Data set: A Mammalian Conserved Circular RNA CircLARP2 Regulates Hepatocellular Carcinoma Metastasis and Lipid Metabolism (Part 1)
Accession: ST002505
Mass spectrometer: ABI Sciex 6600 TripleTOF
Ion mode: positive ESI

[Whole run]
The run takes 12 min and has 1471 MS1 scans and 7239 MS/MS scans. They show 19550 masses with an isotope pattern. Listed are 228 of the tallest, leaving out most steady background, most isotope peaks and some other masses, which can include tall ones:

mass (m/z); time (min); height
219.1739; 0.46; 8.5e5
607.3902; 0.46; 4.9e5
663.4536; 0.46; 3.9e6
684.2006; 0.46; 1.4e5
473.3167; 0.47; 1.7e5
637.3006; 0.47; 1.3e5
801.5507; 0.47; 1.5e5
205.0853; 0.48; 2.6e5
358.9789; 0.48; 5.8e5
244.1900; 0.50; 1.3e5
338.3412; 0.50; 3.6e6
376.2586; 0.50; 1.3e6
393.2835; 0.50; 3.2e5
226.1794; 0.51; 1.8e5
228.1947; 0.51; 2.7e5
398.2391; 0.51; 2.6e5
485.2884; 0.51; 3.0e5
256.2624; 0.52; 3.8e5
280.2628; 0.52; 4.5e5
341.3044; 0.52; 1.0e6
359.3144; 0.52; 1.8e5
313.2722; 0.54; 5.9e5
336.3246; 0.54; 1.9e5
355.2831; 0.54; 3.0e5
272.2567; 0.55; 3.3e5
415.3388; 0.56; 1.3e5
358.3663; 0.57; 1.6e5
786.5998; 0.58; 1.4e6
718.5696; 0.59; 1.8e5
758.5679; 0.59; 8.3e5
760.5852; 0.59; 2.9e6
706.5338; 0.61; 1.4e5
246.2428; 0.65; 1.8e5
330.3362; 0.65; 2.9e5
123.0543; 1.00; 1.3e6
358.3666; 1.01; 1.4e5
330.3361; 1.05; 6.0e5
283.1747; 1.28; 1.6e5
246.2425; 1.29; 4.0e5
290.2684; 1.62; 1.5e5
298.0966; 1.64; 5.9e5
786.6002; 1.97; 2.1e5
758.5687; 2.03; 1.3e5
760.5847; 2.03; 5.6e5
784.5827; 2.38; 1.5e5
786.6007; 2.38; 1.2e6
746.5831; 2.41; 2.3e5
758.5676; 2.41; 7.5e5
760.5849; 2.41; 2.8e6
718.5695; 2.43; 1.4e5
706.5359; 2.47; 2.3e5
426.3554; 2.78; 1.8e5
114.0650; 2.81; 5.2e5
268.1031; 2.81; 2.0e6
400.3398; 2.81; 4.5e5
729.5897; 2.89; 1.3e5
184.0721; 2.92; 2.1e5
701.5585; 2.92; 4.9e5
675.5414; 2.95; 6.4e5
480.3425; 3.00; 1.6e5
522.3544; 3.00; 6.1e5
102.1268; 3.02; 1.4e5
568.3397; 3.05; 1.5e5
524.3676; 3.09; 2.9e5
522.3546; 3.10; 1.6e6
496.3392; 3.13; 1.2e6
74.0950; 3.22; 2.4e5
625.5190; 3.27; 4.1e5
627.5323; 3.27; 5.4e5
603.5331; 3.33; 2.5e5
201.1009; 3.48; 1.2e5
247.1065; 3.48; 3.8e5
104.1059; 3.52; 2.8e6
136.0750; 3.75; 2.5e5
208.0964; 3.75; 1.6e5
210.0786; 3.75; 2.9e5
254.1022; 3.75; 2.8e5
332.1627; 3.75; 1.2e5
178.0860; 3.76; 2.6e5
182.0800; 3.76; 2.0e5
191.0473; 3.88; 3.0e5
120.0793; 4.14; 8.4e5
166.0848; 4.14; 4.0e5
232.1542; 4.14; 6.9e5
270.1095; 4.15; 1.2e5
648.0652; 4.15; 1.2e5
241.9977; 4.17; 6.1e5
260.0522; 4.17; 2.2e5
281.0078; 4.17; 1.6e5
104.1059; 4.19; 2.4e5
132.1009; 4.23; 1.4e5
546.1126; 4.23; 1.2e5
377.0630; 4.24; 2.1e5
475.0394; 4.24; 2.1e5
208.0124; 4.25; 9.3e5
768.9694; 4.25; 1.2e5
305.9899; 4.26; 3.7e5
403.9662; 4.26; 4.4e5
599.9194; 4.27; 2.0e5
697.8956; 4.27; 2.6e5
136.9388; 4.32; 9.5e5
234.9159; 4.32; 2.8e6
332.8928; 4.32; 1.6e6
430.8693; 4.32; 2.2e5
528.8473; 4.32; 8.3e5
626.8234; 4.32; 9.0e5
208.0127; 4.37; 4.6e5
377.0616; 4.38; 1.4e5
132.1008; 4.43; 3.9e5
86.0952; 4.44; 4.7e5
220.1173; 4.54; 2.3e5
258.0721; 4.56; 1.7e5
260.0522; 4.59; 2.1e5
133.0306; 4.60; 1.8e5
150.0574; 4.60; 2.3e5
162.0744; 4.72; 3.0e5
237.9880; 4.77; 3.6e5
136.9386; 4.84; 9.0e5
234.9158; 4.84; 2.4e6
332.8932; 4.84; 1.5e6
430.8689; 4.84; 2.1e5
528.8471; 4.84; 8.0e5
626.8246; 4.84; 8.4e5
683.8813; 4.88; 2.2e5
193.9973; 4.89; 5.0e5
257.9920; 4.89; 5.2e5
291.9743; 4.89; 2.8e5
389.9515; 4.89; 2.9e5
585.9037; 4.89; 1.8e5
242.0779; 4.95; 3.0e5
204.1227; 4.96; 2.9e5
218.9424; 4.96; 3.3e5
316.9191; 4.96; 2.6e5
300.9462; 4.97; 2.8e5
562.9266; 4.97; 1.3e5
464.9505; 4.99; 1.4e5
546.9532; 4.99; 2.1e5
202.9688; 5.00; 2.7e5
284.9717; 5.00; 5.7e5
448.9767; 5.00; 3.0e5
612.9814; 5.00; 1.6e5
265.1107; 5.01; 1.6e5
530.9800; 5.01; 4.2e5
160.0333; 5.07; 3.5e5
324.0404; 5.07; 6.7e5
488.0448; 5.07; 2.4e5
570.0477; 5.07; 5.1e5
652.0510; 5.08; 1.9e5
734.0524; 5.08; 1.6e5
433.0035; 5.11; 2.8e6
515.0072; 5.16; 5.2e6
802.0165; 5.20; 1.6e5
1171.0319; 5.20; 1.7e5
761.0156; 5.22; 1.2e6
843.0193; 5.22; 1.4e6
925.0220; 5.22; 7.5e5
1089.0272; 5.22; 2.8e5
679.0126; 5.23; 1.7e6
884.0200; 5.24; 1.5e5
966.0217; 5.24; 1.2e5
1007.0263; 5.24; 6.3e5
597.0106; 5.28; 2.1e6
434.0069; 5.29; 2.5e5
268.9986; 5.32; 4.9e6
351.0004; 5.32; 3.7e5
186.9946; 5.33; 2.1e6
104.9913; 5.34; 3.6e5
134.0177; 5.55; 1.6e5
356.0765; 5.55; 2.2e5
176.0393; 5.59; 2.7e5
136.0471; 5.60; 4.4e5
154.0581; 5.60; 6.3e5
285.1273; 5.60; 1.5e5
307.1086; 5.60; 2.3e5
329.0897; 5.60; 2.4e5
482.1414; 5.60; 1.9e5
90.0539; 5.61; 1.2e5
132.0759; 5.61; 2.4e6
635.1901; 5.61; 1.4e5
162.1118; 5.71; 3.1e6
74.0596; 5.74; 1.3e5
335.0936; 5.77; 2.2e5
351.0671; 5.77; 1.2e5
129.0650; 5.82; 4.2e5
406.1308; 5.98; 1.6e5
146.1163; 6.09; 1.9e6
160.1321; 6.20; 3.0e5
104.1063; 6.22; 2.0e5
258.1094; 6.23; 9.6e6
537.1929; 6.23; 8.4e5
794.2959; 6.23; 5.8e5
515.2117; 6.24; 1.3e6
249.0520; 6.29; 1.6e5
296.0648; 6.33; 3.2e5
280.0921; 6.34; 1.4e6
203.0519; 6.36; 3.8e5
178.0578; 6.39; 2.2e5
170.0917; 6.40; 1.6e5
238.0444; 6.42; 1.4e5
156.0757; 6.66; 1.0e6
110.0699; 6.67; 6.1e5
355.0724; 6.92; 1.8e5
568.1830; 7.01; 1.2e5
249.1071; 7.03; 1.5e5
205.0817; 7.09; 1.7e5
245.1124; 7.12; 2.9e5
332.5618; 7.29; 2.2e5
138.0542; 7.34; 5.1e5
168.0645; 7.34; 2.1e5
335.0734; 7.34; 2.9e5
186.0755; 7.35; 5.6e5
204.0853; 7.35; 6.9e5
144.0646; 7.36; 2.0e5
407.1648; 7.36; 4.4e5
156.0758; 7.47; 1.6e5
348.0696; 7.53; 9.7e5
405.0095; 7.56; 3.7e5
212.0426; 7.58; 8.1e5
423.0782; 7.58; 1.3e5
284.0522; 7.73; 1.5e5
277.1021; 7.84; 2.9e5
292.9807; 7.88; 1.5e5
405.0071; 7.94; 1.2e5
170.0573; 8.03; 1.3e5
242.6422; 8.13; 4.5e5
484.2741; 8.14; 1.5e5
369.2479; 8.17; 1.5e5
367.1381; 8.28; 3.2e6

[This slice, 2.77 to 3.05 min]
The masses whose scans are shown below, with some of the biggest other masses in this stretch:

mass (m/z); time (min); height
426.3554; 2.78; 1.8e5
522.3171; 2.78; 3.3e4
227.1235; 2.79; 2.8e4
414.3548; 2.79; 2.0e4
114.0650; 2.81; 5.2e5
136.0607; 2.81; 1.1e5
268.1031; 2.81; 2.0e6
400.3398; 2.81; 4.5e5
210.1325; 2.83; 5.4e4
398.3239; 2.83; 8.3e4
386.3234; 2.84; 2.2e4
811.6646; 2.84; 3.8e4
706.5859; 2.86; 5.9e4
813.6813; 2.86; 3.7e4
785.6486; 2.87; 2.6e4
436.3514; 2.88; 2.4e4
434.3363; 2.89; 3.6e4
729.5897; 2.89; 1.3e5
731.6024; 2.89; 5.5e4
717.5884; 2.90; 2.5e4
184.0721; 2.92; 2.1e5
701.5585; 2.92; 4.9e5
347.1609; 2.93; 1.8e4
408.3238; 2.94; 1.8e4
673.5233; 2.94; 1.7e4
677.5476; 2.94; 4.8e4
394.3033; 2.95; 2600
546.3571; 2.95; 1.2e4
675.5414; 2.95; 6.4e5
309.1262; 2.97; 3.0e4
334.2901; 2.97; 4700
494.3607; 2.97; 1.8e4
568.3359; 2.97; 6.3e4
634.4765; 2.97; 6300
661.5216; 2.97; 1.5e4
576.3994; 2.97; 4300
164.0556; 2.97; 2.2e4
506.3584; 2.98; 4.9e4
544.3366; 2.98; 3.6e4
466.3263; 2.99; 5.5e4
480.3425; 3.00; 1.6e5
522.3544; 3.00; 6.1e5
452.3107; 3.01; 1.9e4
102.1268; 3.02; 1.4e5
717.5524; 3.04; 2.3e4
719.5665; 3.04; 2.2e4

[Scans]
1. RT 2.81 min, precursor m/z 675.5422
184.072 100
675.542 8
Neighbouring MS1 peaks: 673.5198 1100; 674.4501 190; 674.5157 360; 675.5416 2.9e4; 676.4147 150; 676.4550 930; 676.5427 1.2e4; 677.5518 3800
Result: [M+H]+ of SM 32:1;O2, C37H75N2O6P.
Assigned peaks:
184.072 C5H15NO4P+
675.542 C37H76N2O6P+ precursor

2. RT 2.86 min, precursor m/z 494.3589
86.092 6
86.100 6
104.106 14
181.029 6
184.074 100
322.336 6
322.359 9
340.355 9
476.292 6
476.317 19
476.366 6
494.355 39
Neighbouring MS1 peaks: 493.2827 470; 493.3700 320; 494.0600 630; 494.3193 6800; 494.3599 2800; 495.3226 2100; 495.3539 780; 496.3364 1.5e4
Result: Best ion formula, uncertain: C25H53NO6P+. The spectrum may be mixed.
Assigned peaks:
104.106 C5H14NO+
340.355 C22H46NO+
494.355 C25H53NO6P+ precursor

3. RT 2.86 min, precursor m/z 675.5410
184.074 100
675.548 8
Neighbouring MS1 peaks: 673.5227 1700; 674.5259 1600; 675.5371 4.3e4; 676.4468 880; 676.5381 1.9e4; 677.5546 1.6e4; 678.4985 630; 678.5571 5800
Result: [M+H]+ of SM 32:1;O2, C37H75N2O6P.

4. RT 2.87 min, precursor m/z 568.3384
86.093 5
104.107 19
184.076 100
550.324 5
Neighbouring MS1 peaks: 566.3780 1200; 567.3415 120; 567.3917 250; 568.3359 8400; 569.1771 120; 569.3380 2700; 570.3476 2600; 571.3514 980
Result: Probably LPC 22:6, C30H50NO7P, as [M+H]+.
Assigned peaks:
104.107 C5H14NO+
184.076 C12H10NO+
550.324 C30H49NO6P+ (H2O lost)

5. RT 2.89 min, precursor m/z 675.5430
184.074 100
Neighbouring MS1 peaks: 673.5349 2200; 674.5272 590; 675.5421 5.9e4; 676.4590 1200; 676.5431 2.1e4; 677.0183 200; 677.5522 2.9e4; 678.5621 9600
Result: C37H76N2O6P+; most likely C37H75N2O6P as [M+H]+. No structure assigned.

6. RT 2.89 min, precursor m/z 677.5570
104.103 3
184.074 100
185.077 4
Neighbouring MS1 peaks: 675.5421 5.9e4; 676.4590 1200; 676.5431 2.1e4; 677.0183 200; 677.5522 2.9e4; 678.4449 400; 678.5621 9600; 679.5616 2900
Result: Lipid: SM 32:0;O2 (C37H77N2O6P, [M+H]+).

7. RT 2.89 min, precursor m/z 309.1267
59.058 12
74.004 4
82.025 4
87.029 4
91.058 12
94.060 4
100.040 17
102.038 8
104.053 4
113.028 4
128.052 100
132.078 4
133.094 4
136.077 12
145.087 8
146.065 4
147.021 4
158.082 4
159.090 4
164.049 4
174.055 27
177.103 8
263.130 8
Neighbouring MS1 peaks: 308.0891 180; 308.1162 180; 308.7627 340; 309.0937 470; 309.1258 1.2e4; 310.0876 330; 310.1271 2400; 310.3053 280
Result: [M+H]+ of C15H20N2O3S, probably benzylpenilloic acid, CC1(C)SC(CNC(=O)Cc2ccccc2)NC1C(=O)O. Likely class: Carboxylic acids and derivatives.
Candidates for C15H20N2O3S [M+H]+, with the chance of each:
benzylpenilloic acid, CC1(C)SC(CNC(=O)Cc2ccccc2)NC1C(=O)O, p=76%
something else, p=24%
Assigned peaks:
91.058 C4H11S+
100.040 C4H6NO2+
102.038 C4H8NS+
104.053 C4H10NS+
128.052 C6H10NS+
145.087 C7H13O3+
147.021 C4H7N2O2S+
158.082 C7H12NO3+
159.090 C10H11N2+
174.055 C10H8NO2+
177.103 C10H13N2O+

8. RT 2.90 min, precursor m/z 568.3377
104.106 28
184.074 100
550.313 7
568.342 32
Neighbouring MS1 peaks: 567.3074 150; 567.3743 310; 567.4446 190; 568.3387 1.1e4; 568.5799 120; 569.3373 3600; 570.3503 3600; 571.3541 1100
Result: LPC 22:6, C30H50NO7P, [M+H]+; lysophosphatidylcholine by its class-specific fragments.
Assigned peaks:
104.106 C5H14NO+
568.342 C30H51NO7P+ precursor

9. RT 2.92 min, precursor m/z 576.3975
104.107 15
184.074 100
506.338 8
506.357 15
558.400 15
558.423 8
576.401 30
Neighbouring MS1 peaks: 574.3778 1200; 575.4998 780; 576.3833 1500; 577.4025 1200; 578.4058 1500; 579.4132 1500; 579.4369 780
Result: Probably LPC 22:2 or its isomer PC O-22:2, C30H58NO7P, as [M+H]+.
Assigned peaks:
104.107 C5H14NO+
506.338 C29H49NO4P+
506.357 C26H53NO6P+ (C4H6O lost)
576.401 C30H59NO7P+ precursor

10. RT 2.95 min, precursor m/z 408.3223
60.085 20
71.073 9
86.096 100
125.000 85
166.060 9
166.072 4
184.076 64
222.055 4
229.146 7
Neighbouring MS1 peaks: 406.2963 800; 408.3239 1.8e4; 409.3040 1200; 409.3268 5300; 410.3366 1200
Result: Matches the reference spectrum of Miltefosine. Formula C21H47NO4P, ion [M]+, structure CCCCCCCCCCCCCCCCOP(=O)(O)OCC[N+](C)(C)C. Chain isomers are possible.
Assigned peaks:
86.096 C5H12N+
125.000 C2H6O4P+

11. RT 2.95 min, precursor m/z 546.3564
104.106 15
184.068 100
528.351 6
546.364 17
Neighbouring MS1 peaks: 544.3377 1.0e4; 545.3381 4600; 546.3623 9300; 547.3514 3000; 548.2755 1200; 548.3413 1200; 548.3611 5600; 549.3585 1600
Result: C28H52NO7P, seen as [M+H]+: LPC 20:3. Double-bond position and branching are not determined.
Assigned peaks:
104.106 C5H14NO+

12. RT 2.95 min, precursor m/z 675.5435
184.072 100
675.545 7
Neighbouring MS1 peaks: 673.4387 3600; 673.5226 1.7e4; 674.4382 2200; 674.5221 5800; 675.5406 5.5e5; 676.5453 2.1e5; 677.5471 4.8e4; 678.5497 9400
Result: The ion is C37H76N2O6P+. This scan alone may not settle the call.
Assigned peaks:
184.072 C5H15NO4P+
675.545 C37H76N2O6P+ precursor

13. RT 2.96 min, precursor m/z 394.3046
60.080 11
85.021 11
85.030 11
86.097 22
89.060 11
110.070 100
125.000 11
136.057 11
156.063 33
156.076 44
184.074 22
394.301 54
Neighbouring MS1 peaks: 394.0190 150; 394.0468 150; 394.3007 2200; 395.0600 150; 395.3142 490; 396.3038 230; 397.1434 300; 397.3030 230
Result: Fragments with one fitting formula: 89.060 C4H9O2+, 86.097 C5H12N+, 60.080 C3H10N+.

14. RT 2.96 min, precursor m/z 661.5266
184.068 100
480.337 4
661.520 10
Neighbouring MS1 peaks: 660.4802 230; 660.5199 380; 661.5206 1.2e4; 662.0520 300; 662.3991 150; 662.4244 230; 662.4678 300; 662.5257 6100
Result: The ion is C36H74N2O6P+.

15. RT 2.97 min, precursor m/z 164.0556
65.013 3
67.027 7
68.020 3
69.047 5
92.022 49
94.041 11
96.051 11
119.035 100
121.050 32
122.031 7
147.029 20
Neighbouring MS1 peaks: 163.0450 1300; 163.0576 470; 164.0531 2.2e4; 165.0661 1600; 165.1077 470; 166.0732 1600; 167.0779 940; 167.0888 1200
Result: Best structure, with high confidence: Pterin, Nc1nc(O)c2nccnc2n1 (C6H5N5O, [M+H]+).
Candidates for C6H5N5O [M+H]+, with the chance of each:
Pterin, Nc1nc(O)c2nccnc2n1, p=91%
2-imino-8-methylpurin-6-one, CC1=NC2=NC(N)=NC(=O)C2=N1, p=3%
something else, p=6%
Assigned peaks:
119.035 C5H3N4+ (CH3NO lost)
121.050 C5H5N4+ (HNCO lost)

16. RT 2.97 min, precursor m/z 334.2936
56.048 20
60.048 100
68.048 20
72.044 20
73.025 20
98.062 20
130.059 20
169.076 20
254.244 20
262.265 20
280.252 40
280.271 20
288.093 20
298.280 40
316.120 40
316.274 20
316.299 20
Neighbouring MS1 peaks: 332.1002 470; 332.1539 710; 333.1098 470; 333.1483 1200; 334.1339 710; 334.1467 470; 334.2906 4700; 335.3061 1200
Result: Best ion formula, uncertain: C18H40NO4+. This scan alone may not settle the call. Some main peaks are unassigned, so the spectrum may be mixed.

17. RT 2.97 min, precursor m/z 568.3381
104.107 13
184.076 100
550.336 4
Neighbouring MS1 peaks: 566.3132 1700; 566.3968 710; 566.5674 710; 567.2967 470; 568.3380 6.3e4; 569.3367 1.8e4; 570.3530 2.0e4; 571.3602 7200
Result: Appears at about the same time as scan 11, and together they fit one molecule, C28H52NO7P, as [M+H]+ there and [M+Na]+ here. The ion is then C28H52NNaO7P+.
Assigned peaks:
104.107 C5H14NO+
184.076 C12H10NO+

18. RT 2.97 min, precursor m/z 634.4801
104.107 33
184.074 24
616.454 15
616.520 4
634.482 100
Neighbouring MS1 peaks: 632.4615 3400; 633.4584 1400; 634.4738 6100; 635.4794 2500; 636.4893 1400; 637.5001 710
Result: C34H69NO7P+; most likely C34H68NO7P as [M+H]+. No structure assigned.
Assigned peaks:
104.107 C5H14NO+
634.482 C34H69NO7P+ precursor

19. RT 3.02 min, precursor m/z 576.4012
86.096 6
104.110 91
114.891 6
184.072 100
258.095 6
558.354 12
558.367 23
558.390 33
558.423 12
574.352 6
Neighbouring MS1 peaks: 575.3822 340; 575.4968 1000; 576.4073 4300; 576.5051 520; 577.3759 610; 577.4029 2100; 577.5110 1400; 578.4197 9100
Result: Probably LPC 22:2 or its isomer PC O-22:2, C30H58NO7P, as [M+H]+.
Assigned peaks:
86.096 C5H12N+
184.072 C5H15NO4P+
558.390 C30H57NO6P+ (H2O lost)

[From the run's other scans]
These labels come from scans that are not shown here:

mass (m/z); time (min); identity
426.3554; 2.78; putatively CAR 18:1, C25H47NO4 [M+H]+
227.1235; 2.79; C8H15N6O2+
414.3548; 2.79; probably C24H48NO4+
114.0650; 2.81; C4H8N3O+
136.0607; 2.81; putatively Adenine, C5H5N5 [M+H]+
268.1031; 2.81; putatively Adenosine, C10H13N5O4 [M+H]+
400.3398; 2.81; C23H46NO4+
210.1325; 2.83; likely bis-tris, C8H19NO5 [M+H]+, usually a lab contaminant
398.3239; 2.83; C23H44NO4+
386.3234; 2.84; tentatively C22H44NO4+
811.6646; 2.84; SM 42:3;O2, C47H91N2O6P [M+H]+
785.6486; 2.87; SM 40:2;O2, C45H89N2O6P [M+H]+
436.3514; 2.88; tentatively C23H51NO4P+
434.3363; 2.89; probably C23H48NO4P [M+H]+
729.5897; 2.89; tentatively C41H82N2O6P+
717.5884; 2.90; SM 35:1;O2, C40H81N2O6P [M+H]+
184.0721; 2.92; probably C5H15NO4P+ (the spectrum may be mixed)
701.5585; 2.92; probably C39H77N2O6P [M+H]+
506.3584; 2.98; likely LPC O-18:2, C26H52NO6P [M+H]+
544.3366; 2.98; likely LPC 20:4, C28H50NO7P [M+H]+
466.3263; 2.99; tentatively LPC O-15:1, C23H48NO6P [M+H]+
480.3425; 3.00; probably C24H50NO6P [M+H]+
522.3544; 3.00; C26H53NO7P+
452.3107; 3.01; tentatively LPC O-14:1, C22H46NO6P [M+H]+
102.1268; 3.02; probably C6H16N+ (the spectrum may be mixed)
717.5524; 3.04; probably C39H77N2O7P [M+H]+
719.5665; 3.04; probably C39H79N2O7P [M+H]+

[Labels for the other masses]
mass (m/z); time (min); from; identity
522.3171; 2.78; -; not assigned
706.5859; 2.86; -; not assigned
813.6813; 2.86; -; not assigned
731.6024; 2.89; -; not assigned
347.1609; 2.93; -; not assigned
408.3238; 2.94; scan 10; putatively Miltefosine or an isomer, C21H47NO4P [M]+
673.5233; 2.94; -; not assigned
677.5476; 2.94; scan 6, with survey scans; probably an isotope peak of 675.5414, and not the ion that its scan alone suggests
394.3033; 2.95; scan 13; not assigned
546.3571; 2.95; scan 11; putatively LPC 20:3, C28H52NO7P [M+H]+
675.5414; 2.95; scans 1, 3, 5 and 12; SM 32:1;O2, C37H75N2O6P [M+H]+
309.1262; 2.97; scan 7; likely benzylpenilloic acid, C15H20N2O3S [M+H]+
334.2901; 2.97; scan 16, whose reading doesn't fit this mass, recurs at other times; not assigned (perhaps background, or a peak's tail)
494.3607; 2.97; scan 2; tentatively C25H53NO6P+ (the spectrum may be mixed)
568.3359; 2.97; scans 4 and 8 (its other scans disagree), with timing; likely LPC 22:6, C30H50NO7P [M+H]+, though it may just be [M+Na]+ of the molecule that gives 546.3571 (putatively LPC 20:3)
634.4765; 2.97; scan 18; probably C34H68NO7P [M+H]+
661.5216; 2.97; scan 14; probably C36H74N2O6P+
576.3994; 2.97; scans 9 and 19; likely LPC 22:2 or its isomer PC O-22:2, C30H58NO7P [M+H]+
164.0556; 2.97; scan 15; Pterin, C6H5N5O [M+H]+